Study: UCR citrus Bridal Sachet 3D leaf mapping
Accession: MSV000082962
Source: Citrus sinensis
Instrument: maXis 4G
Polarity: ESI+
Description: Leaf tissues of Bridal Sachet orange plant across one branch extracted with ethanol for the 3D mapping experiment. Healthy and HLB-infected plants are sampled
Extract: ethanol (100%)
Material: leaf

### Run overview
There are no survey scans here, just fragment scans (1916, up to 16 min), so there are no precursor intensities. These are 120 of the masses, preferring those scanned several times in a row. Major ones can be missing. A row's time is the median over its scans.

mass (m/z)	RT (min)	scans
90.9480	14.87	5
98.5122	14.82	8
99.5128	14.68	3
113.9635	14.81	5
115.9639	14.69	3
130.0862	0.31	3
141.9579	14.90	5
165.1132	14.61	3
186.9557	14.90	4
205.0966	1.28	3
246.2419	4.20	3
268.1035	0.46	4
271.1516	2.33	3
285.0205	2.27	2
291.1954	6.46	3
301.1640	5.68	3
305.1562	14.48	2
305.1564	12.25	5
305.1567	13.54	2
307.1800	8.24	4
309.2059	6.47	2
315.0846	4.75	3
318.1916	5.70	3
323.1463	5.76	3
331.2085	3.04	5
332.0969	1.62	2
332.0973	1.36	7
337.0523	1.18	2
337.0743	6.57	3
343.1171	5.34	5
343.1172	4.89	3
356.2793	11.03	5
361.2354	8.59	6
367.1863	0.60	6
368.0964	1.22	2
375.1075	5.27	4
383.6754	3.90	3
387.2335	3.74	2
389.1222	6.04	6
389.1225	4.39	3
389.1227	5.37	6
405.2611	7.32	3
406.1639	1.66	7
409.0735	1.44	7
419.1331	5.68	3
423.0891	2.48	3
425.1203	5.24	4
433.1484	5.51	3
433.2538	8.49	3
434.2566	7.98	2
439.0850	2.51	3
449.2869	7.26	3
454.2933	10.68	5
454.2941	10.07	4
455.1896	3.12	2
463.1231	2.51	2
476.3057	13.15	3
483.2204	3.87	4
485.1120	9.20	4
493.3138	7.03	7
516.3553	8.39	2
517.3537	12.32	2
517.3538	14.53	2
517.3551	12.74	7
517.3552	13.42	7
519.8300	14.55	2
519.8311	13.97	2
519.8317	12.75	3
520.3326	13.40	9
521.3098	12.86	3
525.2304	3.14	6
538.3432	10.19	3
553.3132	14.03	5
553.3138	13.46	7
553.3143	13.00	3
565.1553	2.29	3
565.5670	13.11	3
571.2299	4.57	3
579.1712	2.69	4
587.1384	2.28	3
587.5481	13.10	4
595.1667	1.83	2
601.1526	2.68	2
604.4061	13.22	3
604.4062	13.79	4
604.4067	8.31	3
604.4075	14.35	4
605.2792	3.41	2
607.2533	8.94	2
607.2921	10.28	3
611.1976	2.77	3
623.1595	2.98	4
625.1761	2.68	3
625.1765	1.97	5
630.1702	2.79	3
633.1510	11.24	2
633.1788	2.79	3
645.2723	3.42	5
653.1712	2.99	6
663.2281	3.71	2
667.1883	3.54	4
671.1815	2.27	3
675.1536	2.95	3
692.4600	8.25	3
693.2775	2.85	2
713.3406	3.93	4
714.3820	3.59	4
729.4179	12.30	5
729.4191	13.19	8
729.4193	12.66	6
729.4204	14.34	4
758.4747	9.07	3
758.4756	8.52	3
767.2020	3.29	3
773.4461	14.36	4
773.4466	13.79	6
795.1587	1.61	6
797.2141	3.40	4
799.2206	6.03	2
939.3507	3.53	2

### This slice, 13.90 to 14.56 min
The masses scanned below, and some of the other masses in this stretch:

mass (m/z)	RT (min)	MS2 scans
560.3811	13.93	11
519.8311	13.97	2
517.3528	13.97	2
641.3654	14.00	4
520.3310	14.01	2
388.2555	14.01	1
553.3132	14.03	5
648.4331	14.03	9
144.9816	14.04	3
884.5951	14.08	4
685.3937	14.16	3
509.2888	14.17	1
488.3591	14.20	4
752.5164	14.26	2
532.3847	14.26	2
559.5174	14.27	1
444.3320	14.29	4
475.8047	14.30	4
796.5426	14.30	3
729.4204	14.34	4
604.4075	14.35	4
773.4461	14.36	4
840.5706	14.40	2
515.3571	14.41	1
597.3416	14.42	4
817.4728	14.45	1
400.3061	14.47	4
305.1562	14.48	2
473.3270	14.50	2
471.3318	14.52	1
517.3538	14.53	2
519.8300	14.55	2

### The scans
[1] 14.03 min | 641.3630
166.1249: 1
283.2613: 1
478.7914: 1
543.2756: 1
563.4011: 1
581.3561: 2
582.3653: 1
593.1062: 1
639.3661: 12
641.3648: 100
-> Ion formula C32H58KO10+; adduct and structure open. Another ion of the same compound would help confirm this.

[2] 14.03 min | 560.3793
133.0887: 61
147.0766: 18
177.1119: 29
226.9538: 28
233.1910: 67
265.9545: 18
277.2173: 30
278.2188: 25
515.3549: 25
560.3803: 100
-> Best ion formula, uncertain: C29H54NO9+. This spectrum alone may not be enough to confirm it.
Peaks:
- 177.1119: C8H17O4+
- 233.1910: C16H25O+
- 277.2173: C18H29O2+
- 515.3549: C28H51O8+ (loss of CH3NO)
- 560.3803: C29H54NO9+ (precursor)

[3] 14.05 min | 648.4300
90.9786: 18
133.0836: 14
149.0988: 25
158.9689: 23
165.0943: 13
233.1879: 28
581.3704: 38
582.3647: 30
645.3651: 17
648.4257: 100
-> Best ion formula, uncertain: C33H62NO11+. This spectrum alone may not be enough to confirm it.

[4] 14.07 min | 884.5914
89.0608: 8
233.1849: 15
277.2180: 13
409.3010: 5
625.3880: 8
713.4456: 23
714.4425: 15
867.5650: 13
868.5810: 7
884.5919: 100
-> Precursor loses NH3 to 867.5650. By mass alone: 89.0608 C4H9O2+. No confident formula. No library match.

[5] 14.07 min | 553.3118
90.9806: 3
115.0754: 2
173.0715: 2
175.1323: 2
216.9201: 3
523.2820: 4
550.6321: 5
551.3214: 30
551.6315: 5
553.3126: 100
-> Best ion formula, uncertain: C28H50KO8+. Another ion of the same compound would help confirm this.

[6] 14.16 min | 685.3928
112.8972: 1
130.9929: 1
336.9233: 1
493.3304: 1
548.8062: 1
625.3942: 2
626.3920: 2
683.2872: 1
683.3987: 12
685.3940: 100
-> Ion formula C34H62KO11+; adduct and structure open. Another ion of the same compound would help confirm this.

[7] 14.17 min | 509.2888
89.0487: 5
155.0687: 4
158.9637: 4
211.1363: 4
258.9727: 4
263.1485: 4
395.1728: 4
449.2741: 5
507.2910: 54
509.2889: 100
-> Ion formula C26H46KO7+; adduct and structure open. Another ion of the same compound would help confirm this.

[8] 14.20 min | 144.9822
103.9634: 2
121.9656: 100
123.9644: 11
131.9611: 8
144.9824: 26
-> Reads as inorganic or metal-containing ion.

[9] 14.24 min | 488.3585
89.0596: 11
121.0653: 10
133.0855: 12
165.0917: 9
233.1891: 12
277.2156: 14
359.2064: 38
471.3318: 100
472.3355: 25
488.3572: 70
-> [M+NH4]+ of C26H46O7, probably CC(C)(C)CC(C)(C)c1ccc(OCCOCCOCCOCCOCCOCCO)cc1. Likely class: Benzene and substituted derivatives.
Peaks:
- 121.0653: C8H9O+
- 165.0917: C10H13O2+
- 233.1891: C16H25O+ (*CCOc1ccc(C(C)(C)CC(C)(C)C)cc1)
- 359.2064: C18H31O7+ (*c1ccc(OCCOCCOCCOCCOCCOCCO)cc1)
- 471.3318: C26H47O7+ (loss of NH3)
- 488.3572: C26H50NO7+ (precursor)
Candidates for C26H46O7 [M+NH4]+, with the chance of each:
- CC(C)(C)CC(C)(C)c1ccc(OCCOCCOCCOCCOCCOCCO)cc1 (0.77)
- something else (0.23)

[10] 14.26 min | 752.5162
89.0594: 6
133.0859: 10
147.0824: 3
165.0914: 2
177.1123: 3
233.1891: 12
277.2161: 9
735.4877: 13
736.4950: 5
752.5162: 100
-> Tentatively CC(C)(C)CC(C)(C)c1ccc(OCCOCCOCCOCCOCCOCCOCCOCCOCCOCCOCCOCCO)cc1 or a related isomer (C38H70O13, [M+NH4]+).
Peaks:
- 89.0594: C4H9O2+
- 133.0859: C6H13O3+
- 165.0914: C10H13O2+
- 177.1123: C8H17O4+
- 233.1891: C16H25O+
- 277.2161: C18H29O2+
- 735.4877: C38H71O13+ (loss of NH3)
- 752.5162: C38H74NO13+ (precursor)
Candidates for C38H70O13 [M+NH4]+, with the chance of each:
- CC(C)(C)CC(C)(C)c1ccc(OCCOCCOCCOCCOCCOCCOCCOCCOCCOCCOCCOCCO)cc1 (0.29)
- CCCCCCCCc1ccc(OCCOCCOCCOCCOCCOCCOCCOCCOCCOCCOCCOCCO)cc1 (0.07)
- something else (0.64)

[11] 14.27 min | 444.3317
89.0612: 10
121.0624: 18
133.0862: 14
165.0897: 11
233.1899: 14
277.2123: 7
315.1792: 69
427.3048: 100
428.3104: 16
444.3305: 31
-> [M+NH4]+ of C24H42O6, probably CC(C)(C)CC(C)(C)c1ccc(OCCOCCOCCOCCOCCO)cc1. Likely class: Benzene and substituted derivatives.
Peaks:
- 165.0897: C10H13O2+
- 233.1899: C16H25O+ (*CCOc1ccc(C(C)(C)CC(C)(C)C)cc1)
- 315.1792: C16H27O6+ (*c1ccc(OCCOCCOCCOCCOCCO)cc1)
- 427.3048: C24H43O6+ (loss of NH3)
- 444.3305: C24H46NO6+ (precursor)
Candidates for C24H42O6 [M+NH4]+, with the chance of each:
- CC(C)(C)CC(C)(C)c1ccc(OCCOCCOCCOCCOCCO)cc1 (0.75)
- CCCCCC(C)(C)c1ccc(OCCOCCOCCOCCOCCO)cc1 (0.05)
- something else (0.20)

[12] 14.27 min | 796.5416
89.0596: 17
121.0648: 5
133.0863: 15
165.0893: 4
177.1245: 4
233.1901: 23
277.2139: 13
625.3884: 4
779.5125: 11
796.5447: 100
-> Tentatively Triton X-100.13, CC(C)(C)CC(C)(C)c1ccc(OCCOCCOCCOCCOCCOCCOCCOCCOCCOCCOCCOCCOCCO)cc1 or a related isomer (C40H74O14, [M+NH4]+).
Peaks:
- 89.0596: C4H9O2+
- 121.0648: C8H9O+
- 133.0863: C6H13O3+
- 165.0893: C10H13O2+
- 233.1901: C16H25O+
- 277.2139: C18H29O2+
- 779.5125: C40H75O14+ (loss of NH3)
Candidates for C40H74O14 [M+NH4]+, with the chance of each:
- Triton X-100.13, CC(C)(C)CC(C)(C)c1ccc(OCCOCCOCCOCCOCCOCCOCCOCCOCCOCCOCCOCCOCCO)cc1 (0.48)
- CCCCCCCCc1ccc(OCCOCCOCCOCCOCCOCCOCCOCCOCCOCCOCCOCCOCCO)cc1 (0.11)
- something else (0.41)

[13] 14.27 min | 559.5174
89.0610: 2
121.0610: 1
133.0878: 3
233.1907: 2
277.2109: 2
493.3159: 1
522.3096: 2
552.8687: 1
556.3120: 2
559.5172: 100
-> Ion formula C34H68N2NaO2+; adduct and structure open. Another ion of the same compound would help confirm this.

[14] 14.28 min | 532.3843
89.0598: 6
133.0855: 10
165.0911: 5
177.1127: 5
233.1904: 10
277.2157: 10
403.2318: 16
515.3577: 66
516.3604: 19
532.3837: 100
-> [M+NH4]+ of C28H50O8, probably CC(C)(C)CC(C)(C)c1ccc(OCCOCCOCCOCCOCCOCCOCCO)cc1. Likely class: Benzene and substituted derivatives.
Peaks:
- 165.0911: C10H13O2+
- 233.1904: C16H25O+ (*CCOc1ccc(C(C)(C)CC(C)(C)C)cc1)
- 277.2157: C18H29O2+ (*CCOCCOc1ccc(C(C)(C)CC(C)(C)C)cc1)
- 403.2318: C20H35O8+ (*c1ccc(OCCOCCOCCOCCOCCOCCOCCO)cc1)
- 515.3577: C28H51O8+ (loss of NH3)
- 532.3837: C28H54NO8+ (precursor)
Candidates for C28H50O8 [M+NH4]+, with the chance of each:
- CC(C)(C)CC(C)(C)c1ccc(OCCOCCOCCOCCOCCOCCOCCO)cc1 (0.76)
- CCCCCC(C)(C)c1ccc(OCCOCCOCCOCCOCCOCCOCCO)cc1 (0.04)
- something else (0.20)

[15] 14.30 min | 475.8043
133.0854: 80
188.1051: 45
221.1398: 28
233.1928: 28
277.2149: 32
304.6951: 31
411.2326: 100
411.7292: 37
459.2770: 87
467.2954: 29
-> No confident formula. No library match.

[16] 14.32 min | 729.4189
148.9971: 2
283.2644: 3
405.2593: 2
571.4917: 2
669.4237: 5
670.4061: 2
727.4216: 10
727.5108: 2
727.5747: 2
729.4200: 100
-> Ion formula C36H66KO12+; adduct and structure open. Another ion of the same compound would help confirm this.

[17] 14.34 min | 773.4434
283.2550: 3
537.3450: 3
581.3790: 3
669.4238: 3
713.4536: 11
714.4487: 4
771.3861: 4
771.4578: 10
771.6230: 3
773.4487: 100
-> Best ion formula, uncertain: C41H66NaO12+. This scan alone may not settle the call.

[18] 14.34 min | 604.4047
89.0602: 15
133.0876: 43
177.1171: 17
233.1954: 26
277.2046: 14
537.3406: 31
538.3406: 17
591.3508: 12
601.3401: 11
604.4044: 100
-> Best ion formula, uncertain: C28H62NO10S+. This spectrum alone may not be enough to confirm it.
Peaks:
- 89.0602: C4H9O2+
- 537.3406: C27H53O8S+
- 538.3406: C26H52NO8S+
- 604.4044: C28H62NO10S+ (precursor)

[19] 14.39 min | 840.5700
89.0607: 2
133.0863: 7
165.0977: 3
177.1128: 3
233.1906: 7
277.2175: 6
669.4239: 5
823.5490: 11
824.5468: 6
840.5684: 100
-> Ion formula C42H82NO15+; adduct and structure open. This scan alone may not settle the call.
Peaks:
- 89.0607: C4H9O2+
- 133.0863: C6H13O3+
- 177.1128: C8H17O4+
- 233.1906: C16H25O+
- 277.2175: C18H29O2+
- 840.5684: C42H82NO15+ (precursor)

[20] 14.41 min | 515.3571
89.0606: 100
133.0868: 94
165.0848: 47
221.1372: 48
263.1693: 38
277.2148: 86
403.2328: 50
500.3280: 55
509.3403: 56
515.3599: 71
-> Best ion formula, uncertain: C28H51O8+. Some main peaks are unassigned, so the spectrum may be mixed.

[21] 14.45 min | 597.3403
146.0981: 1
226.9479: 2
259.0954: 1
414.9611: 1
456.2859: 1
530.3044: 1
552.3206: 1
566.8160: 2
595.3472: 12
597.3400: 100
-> Ion formula C30H54KO9+; adduct and structure open. Another ion of the same compound would help confirm this.

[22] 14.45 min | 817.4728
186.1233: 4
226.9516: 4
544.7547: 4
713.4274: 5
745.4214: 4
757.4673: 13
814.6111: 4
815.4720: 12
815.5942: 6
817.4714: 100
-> Best ion formula, uncertain: C40H74KO14+. Another ion of the same compound would help confirm this.

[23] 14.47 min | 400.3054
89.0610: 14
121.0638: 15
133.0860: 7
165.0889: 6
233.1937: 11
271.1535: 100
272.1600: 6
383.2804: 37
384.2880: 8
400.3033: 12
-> [M+NH4]+ of C22H38O5; best candidate, uncertain: Triton X-45(n=4), CC(C)(C)CC(C)(C)c1ccc(OCCOCCOCCOCCO)cc1. Likely class: Benzene and substituted derivatives.
Peaks:
- 121.0638: C8H9O+
- 165.0889: C10H13O2+
- 271.1535: C14H23O5+
- 383.2804: C22H39O5+ (loss of NH3)
- 400.3033: C22H42NO5+ (precursor)
Candidates for C22H38O5 [M+NH4]+, with the chance of each:
- Triton X-45(n=4), CC(C)(C)CC(C)(C)c1ccc(OCCOCCOCCOCCO)cc1 (0.66)
- CCCCCC(C)(C)c1ccc(OCCOCCOCCOCCO)cc1 (0.03)
- something else (0.31)

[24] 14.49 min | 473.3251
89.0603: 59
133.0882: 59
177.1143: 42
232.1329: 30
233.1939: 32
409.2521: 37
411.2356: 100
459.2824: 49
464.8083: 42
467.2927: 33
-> By mass alone: 89.0603 C4H9O2+. No confident formula. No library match.

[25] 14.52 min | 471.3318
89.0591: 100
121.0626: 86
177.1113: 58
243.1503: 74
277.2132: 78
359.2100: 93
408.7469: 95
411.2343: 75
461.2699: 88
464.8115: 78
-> Best ion formula, uncertain: C26H47O7+. Another ion of the same compound would help confirm this. Some main peaks are unassigned, so the spectrum may be mixed.

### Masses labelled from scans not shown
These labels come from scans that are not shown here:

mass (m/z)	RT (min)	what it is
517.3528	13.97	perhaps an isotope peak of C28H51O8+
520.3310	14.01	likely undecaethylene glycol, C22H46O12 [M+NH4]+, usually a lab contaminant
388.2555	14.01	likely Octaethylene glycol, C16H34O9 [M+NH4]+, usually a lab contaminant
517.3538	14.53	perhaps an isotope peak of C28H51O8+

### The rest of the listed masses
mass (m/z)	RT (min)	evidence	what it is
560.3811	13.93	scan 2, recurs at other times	tentatively C29H54NO9+ (perhaps background, or a peak's tail)
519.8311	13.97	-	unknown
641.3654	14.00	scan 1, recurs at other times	probably C32H58KO10+ (perhaps background, or a peak's tail)
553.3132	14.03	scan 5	tentatively C28H50KO8+
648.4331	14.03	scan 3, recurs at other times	tentatively C33H62NO11+ (perhaps background, or a peak's tail)
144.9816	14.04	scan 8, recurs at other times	probably an inorganic or metal-containing ion (perhaps background, or a peak's tail)
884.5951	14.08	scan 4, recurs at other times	unknown (perhaps background, or a peak's tail)
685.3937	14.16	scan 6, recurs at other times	probably C34H62KO11+ (perhaps background, or a peak's tail)
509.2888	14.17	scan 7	probably C26H46KO7+
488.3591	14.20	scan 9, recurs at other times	likely CC(C)(C)CC(C)(C)c1ccc(OCCOCCOCCOCCOCCOCCO)cc1, C26H46O7 [M+NH4]+, usually a lab contaminant (perhaps background, or a peak's tail)
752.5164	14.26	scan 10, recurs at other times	tentatively CC(C)(C)CC(C)(C)c1ccc(OCCOCCOCCOCCOCCOCCOCCOCCOCCOCCOCCOCCO)cc1 or an isomer, C38H70O13 [M+NH4]+, usually a lab contaminant (perhaps background, or a peak's tail)
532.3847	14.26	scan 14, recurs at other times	likely CC(C)(C)CC(C)(C)c1ccc(OCCOCCOCCOCCOCCOCCOCCO)cc1, C28H50O8 [M+NH4]+, usually a lab contaminant (perhaps background, or a peak's tail)
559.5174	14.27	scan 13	probably C34H68N2NaO2+
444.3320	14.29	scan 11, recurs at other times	likely CC(C)(C)CC(C)(C)c1ccc(OCCOCCOCCOCCOCCO)cc1, C24H42O6 [M+NH4]+, usually a lab contaminant (perhaps background, or a peak's tail)
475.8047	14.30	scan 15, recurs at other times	unknown (perhaps background, or a peak's tail)
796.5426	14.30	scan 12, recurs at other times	tentatively Triton X-100.13 or an isomer, C40H74O14 [M+NH4]+, usually a lab contaminant (perhaps background, or a peak's tail)
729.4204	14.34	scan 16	probably C36H66KO12+
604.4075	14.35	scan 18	tentatively C28H62NO10S+
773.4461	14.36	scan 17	tentatively C41H66NaO12+
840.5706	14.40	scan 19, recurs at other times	probably C42H82NO15+ (perhaps background, or a peak's tail)
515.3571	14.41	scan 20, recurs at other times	tentatively C28H51O8+ (the spectrum may be mixed) (perhaps background, or a peak's tail)
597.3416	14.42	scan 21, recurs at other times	probably C30H54KO9+ (perhaps background, or a peak's tail)
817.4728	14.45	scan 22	tentatively C40H74KO14+
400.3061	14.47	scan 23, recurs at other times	tentatively Triton X-45(n=4), C22H38O5 [M+NH4]+, usually a lab contaminant (perhaps background, or a peak's tail)
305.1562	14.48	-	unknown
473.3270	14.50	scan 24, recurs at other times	unknown (perhaps background, or a peak's tail)
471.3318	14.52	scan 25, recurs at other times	tentatively C26H47O7+ (the spectrum may be mixed) (perhaps background, or a peak's tail)
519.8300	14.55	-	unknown